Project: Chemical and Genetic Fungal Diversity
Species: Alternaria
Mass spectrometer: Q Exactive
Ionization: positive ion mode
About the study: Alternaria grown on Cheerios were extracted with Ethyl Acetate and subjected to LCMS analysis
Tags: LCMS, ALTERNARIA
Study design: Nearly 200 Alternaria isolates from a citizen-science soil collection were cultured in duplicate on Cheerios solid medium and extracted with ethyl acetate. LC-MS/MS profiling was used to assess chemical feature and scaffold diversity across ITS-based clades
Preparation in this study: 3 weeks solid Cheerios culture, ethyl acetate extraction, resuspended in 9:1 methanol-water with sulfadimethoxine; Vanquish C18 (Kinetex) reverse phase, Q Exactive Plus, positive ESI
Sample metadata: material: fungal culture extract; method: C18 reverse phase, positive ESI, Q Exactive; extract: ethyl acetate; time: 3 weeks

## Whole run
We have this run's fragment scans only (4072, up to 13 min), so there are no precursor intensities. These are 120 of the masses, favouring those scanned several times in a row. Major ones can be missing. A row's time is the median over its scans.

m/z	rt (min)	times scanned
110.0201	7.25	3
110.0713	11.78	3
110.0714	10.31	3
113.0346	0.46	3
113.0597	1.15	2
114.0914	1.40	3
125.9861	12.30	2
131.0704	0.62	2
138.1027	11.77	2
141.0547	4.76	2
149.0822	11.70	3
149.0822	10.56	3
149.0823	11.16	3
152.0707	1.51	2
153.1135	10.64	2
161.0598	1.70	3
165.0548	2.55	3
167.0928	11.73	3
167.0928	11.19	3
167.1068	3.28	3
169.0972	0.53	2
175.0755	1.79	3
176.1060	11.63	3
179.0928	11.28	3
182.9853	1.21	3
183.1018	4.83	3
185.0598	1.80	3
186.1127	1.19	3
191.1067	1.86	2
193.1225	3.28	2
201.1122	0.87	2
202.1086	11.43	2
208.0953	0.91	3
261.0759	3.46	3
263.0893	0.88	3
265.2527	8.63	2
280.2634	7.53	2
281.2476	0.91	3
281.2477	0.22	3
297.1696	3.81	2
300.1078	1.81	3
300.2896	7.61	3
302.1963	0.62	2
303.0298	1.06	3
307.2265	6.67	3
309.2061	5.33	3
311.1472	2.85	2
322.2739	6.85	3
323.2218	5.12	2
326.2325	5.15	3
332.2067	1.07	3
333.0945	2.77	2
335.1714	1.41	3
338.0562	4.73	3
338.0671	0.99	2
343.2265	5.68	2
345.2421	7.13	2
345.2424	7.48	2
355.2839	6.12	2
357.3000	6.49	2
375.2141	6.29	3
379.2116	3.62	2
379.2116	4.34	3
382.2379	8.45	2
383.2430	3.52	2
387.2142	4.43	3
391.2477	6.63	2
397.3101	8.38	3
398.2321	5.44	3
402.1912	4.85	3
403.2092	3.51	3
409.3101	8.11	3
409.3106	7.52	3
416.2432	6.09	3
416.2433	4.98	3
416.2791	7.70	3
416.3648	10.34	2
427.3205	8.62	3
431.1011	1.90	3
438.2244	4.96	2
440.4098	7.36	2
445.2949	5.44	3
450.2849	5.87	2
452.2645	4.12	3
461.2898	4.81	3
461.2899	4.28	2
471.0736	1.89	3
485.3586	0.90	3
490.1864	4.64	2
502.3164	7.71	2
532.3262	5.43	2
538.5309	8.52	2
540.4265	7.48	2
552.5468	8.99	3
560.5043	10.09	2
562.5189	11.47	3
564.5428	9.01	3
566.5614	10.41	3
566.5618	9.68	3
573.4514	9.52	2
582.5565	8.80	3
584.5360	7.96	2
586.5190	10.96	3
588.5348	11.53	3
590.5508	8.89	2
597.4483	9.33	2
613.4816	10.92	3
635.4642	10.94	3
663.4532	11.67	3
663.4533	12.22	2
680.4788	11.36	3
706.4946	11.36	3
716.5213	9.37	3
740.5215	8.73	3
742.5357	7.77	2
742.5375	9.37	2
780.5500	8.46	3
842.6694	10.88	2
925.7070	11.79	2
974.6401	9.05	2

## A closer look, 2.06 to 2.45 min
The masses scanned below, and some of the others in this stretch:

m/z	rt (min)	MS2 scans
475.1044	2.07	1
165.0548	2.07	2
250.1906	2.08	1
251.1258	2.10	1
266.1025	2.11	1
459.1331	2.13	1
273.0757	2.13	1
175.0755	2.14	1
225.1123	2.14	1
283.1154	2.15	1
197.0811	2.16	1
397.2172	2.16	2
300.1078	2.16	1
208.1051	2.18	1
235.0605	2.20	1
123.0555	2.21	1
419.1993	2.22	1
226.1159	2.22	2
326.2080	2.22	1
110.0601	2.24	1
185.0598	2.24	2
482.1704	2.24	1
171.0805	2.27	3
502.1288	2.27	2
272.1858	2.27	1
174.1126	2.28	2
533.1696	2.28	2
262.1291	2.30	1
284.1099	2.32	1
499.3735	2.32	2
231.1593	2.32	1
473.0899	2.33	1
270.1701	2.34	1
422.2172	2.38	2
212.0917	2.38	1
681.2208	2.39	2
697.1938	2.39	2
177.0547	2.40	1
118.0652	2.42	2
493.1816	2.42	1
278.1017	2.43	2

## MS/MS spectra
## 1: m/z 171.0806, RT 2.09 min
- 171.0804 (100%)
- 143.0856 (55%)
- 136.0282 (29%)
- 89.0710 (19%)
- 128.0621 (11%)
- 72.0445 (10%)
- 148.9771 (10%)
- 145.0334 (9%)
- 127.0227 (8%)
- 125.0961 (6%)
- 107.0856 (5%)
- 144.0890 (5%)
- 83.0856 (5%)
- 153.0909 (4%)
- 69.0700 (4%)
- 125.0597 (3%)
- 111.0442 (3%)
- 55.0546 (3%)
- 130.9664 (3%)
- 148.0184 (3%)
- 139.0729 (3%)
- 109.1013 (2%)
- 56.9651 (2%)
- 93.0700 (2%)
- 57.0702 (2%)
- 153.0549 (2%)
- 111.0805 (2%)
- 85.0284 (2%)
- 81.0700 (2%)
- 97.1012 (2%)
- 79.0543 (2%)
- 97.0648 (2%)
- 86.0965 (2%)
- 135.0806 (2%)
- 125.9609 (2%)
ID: Likely formula C12H10O ([M+H]+, ion C12H11O+).

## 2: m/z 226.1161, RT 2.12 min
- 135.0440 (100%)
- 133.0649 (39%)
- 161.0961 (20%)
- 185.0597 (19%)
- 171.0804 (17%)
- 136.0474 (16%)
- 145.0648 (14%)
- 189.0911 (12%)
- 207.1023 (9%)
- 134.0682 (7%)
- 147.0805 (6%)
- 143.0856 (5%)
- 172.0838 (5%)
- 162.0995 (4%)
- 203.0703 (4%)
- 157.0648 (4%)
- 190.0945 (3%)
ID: Likely formula C12H16O4 ([M+H]+, ion C12H17O4+). What was isolated is the M+1 isotope of that ion.

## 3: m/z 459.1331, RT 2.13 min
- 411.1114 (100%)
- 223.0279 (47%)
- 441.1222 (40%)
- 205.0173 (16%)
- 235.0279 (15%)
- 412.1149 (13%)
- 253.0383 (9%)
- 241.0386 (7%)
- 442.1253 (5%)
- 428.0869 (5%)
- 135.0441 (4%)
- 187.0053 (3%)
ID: Losses from the precursor: H2O to 441.1222. Tentative formulas, best first: C21H23N4O6S+, score 0.59. Top candidate: [M+H]+ of C21H22N4O6S. If C21H23N4O6S+: assigned ions: 441.1222 C21H21N4O5S+, 411.1114 C20H19N4O4S+, 253.0383 C9H9N4O3S+, 241.0386 C8H9N4O3S+, 135.0441 C8H7O2+.

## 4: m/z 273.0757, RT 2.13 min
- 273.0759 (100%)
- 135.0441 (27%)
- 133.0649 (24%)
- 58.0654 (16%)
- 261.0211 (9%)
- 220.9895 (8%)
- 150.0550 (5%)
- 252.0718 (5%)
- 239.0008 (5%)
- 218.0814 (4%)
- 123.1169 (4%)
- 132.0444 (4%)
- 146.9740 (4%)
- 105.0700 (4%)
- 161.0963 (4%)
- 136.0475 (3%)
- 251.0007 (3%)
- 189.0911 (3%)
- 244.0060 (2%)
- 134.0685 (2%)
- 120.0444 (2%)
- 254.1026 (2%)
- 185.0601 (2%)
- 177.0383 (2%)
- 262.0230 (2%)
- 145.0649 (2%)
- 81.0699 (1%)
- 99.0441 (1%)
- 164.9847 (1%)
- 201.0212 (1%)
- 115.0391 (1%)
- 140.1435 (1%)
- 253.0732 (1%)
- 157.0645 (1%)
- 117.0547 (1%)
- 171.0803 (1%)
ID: Likely formula C15H12O5 ([M+H]+, ion C15H13O5+).

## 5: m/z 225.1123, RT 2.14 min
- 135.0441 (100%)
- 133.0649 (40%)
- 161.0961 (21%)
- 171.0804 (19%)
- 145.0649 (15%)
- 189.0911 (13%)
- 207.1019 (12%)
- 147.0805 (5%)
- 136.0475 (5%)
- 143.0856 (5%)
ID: The ion is C12H17O4+.
Fragment ions:
207.1019: C12H15O3+ (H2O lost)
189.0911: C12H13O2+ (2 H2O lost)
171.0804: C12H11O+ (3 H2O lost)
161.0961: C11H13O+ (CH2O2 + H2O lost)
147.0805: C10H11O+ (C2H6O3 lost)
145.0649: C10H9O+
143.0856: C11H11+
135.0441: C8H7O2+ (C4H10O2 lost)
133.0649: C9H9O+ (C3H8O3 lost)

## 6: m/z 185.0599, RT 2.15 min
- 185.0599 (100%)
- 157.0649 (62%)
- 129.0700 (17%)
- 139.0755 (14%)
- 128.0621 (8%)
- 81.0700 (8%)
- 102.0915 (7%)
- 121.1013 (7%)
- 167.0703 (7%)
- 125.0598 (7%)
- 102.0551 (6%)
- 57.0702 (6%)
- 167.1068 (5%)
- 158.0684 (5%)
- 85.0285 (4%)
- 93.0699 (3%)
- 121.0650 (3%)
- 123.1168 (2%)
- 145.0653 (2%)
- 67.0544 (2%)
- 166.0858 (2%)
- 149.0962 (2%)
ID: Likely formula C12H8O2 ([M+H]+, ion C12H9O2+).
Fragment ions:
185.0599: precursor
157.0649: C11H9O+ (CO lost)
129.0700: C10H9+ (C2O2 lost)
128.0621: C10H8+•
85.0285: C4H5O2+

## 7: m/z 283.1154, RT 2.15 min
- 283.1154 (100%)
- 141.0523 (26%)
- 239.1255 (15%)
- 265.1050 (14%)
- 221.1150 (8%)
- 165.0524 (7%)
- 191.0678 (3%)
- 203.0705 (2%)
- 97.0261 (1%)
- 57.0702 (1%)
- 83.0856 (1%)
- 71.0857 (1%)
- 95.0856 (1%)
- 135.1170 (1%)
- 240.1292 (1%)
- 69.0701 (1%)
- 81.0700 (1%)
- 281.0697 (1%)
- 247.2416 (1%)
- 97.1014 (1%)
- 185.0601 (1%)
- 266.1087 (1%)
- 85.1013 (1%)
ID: Likely formula C12H20O6 ([M+Na]+, ion C12H20NaO6+).
Fragment ions:
283.1154: precursor
265.1050: C12H18NaO5+ (H2O lost)
239.1255: C11H20NaO4+ (CO2 lost)
221.1150: C11H18NaO3+ (CH2O3 lost)
191.0678: C9H12NaO3+ (C3H8O3 lost)
165.0524: C7H10NaO3+
141.0523: C5H10NaO3+
135.1170: C10H15+
97.0261: C3H6NaO2+
95.0856: C7H11+
83.0856: C6H11+
71.0857: C5H11+
69.0701: C5H9+
57.0702: C4H9+

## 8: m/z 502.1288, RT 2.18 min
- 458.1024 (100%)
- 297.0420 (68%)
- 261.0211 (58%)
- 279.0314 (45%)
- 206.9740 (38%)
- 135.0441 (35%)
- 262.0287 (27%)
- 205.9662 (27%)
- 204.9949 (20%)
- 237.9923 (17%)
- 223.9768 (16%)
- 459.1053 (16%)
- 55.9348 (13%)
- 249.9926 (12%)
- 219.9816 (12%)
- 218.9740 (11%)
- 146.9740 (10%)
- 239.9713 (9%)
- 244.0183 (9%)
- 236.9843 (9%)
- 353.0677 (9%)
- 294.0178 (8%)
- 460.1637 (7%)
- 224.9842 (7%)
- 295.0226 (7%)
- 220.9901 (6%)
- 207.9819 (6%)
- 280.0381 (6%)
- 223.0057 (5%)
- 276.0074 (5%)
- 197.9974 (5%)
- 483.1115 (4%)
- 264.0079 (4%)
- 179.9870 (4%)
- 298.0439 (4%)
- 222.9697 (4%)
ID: Probably not a sample metabolite as such: iron adduct ion, FeC16H34N2O10S+.

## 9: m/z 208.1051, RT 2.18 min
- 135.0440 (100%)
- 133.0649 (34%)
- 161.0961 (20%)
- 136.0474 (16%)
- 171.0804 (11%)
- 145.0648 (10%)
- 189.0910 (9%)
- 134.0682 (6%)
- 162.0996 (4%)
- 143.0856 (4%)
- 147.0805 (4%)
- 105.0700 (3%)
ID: The ion is C12H15O3+. What was isolated is the M+1 isotope of that ion.

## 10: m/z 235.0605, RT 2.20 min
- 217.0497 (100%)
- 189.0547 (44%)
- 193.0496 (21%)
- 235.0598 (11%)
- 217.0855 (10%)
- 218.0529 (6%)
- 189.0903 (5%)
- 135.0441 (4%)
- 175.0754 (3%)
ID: Likely formula C12H10O5 ([M+H]+, ion C12H11O5+).
Possible structures for C12H10O5 [M+H]+ (probability):
Cc1cc(=O)c2c(CC(=O)O)cc(O)cc2o1, p=0.12
Anhydrobrazilic Acid, COc1ccc2c(=O)c(CC(=O)O)coc2c1, p=0.08
6-acetyl-5,7-dihydroxy-2-methylchromen-4-one, CC(=O)c1c(O)cc2oc(C)cc(=O)c2c1O, p=0.04
none of these, p=0.76
Fragment ions:
235.0598: precursor
217.0497: C12H9O4+ (H2O lost)
193.0496: C10H9O4+ (C2H2O lost)
189.0547: C11H9O3+ (CH2O2 lost)
135.0441: C8H7O2+

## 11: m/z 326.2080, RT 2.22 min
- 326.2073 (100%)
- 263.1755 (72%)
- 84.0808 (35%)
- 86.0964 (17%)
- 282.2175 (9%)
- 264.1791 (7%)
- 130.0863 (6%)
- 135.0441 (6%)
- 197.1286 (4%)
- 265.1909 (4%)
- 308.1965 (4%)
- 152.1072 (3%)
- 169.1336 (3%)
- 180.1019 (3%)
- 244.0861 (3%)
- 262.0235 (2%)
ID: The ion is C16H28N3O4+.
Fragment ions:
326.2073: precursor
308.1965: C16H26N3O3+ (H2O lost)
282.2175: C15H28N3O2+ (CO2 lost)
265.1909: C15H25N2O2+ (CH3NO2 lost)
263.1755: C15H23N2O2+ (CH5NO2 lost)
197.1286: C10H17N2O2+
169.1336: C9H17N2O+
152.1072: C9H14NO+
135.0441: C8H7O2+
130.0863: C6H12NO2+
86.0964: C5H12N+
84.0808: C5H10N+

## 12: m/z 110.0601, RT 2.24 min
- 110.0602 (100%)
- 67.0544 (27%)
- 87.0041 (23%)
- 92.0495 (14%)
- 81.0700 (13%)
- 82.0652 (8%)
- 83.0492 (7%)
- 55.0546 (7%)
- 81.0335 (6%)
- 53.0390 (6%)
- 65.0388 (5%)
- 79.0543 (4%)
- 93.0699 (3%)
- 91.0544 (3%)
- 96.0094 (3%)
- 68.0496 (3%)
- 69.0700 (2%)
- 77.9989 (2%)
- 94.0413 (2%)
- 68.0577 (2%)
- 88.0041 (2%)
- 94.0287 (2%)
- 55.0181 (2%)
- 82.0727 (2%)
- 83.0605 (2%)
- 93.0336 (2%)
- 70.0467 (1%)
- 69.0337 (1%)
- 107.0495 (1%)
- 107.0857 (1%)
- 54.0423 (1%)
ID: The ion is C6H8NO+. May be an in-source fragment.
Fragment ions:
110.0602: precursor
94.0287: C5H4NO+ (CH4 lost)
93.0336: C6H5O+ (NH3 lost)
92.0495: C6H6N+ (H2O lost)
83.0492: C5H7O+ (HCN lost)
82.0652: C5H8N+ (CO lost)
81.0335: C5H5O+ (CH3N lost)
69.0337: C4H5O+ (C2H3N lost)
68.0496: C4H6N+ (C2H2O lost)
67.0544: C5H7+ (HNCO lost)
65.0388: C5H5+ (CH3NO lost)
55.0546: C4H7+ (C2HNO lost)
55.0181: C3H3O+ (C3H5N lost)
53.0390: C4H5+ (C2H3NO lost)

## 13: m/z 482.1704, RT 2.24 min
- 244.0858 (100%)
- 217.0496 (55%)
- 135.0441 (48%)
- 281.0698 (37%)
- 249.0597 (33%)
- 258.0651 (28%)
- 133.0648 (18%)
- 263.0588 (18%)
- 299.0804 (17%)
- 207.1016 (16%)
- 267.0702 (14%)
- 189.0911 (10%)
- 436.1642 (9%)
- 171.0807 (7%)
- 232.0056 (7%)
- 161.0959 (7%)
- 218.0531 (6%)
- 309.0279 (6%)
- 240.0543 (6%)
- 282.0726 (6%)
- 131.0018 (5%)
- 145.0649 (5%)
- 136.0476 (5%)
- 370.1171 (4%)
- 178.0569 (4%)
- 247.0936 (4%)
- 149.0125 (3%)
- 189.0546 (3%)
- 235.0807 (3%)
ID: Unassigned.

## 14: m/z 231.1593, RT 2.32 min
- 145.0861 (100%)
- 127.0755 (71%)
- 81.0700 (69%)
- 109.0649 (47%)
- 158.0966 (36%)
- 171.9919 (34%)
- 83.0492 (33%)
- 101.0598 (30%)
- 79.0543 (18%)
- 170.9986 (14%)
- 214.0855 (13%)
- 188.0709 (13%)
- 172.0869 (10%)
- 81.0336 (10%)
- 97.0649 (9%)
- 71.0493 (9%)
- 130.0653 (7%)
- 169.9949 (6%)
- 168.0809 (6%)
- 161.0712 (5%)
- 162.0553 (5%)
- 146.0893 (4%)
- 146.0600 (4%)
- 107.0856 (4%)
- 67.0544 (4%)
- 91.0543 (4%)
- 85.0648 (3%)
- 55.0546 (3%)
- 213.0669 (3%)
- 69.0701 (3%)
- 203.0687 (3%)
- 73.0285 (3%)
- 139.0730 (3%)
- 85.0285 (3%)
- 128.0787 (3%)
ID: The ion is C12H23O4+.
Fragment ions:
145.0861: C7H13O3+ (C5H10O lost)
127.0755: C7H11O2+
109.0649: C7H9O+
107.0856: C8H11+
101.0598: C5H9O2+
97.0649: C6H9O+
83.0492: C5H7O+
81.0700: C6H9+
81.0336: C5H5O+
79.0543: C6H7+
71.0493: C4H7O+

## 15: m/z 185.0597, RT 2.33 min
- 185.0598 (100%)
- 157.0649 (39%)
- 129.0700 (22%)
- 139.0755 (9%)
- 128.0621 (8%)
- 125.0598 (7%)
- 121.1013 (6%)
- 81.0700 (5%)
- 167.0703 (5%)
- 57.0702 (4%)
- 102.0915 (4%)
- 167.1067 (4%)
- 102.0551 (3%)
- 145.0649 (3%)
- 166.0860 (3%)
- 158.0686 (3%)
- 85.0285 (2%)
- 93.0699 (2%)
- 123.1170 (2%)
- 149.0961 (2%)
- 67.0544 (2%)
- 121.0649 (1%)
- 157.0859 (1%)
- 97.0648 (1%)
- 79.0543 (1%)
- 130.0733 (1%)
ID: Likely formula C12H8O2 ([M+H]+, ion C12H9O2+).
Fragment ions:
185.0598: precursor
157.0649: C11H9O+ (CO lost)
129.0700: C10H9+ (C2O2 lost)
128.0621: C10H8+•
85.0285: C4H5O2+

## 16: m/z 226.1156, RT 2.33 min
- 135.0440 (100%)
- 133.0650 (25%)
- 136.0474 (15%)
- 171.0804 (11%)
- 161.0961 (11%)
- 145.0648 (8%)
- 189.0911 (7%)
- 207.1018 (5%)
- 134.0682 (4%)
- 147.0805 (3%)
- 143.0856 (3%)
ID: Likely formula C12H16O4 ([M+H]+, ion C12H17O4+). What was isolated is the M+1 isotope of that ion.

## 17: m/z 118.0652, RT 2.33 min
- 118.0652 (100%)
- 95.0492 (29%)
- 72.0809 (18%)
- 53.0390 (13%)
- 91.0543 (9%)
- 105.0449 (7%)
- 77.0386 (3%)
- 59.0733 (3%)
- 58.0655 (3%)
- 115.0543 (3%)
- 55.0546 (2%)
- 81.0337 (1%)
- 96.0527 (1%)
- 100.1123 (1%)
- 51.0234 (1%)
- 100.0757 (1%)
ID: The ion is C8H8N+.

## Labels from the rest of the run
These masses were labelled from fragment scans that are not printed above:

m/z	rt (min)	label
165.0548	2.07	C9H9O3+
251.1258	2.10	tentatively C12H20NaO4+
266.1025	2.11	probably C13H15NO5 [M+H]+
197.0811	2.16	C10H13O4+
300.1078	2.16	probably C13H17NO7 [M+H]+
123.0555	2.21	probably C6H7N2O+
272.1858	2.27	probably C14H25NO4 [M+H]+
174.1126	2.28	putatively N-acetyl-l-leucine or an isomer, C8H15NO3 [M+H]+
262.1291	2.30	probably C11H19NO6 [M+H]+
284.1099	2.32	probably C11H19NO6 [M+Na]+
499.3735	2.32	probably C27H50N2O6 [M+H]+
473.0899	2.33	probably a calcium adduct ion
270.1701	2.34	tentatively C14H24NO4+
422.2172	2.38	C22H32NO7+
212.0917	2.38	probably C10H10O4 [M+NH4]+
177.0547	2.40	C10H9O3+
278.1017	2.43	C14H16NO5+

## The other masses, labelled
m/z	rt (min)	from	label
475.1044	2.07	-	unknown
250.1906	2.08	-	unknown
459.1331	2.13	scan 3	unknown
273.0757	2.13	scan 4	probably C15H12O5 [M+H]+
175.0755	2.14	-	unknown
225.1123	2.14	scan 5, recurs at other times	C12H17O4+ (perhaps background, or a peak's tail)
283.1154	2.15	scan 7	probably C12H20O6 [M+Na]+
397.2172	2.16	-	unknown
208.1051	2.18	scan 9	perhaps an isotope peak of C12H15O3+
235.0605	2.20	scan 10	probably C12H10O5 [M+H]+
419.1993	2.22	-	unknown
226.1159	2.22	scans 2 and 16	perhaps an isotope peak of C12H17O4+
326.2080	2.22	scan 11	C16H28N3O4+
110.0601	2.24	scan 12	C6H8NO+
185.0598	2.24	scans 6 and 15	probably C12H8O2 [M+H]+
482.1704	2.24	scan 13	unknown
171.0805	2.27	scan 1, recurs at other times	probably C12H10O [M+H]+ (perhaps background, or a peak's tail)
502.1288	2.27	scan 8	probably an iron adduct ion
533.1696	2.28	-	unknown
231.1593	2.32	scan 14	C12H23O4+
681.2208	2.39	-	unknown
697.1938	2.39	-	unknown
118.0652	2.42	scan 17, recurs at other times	probably C8H8N+ (perhaps background, or a peak's tail)
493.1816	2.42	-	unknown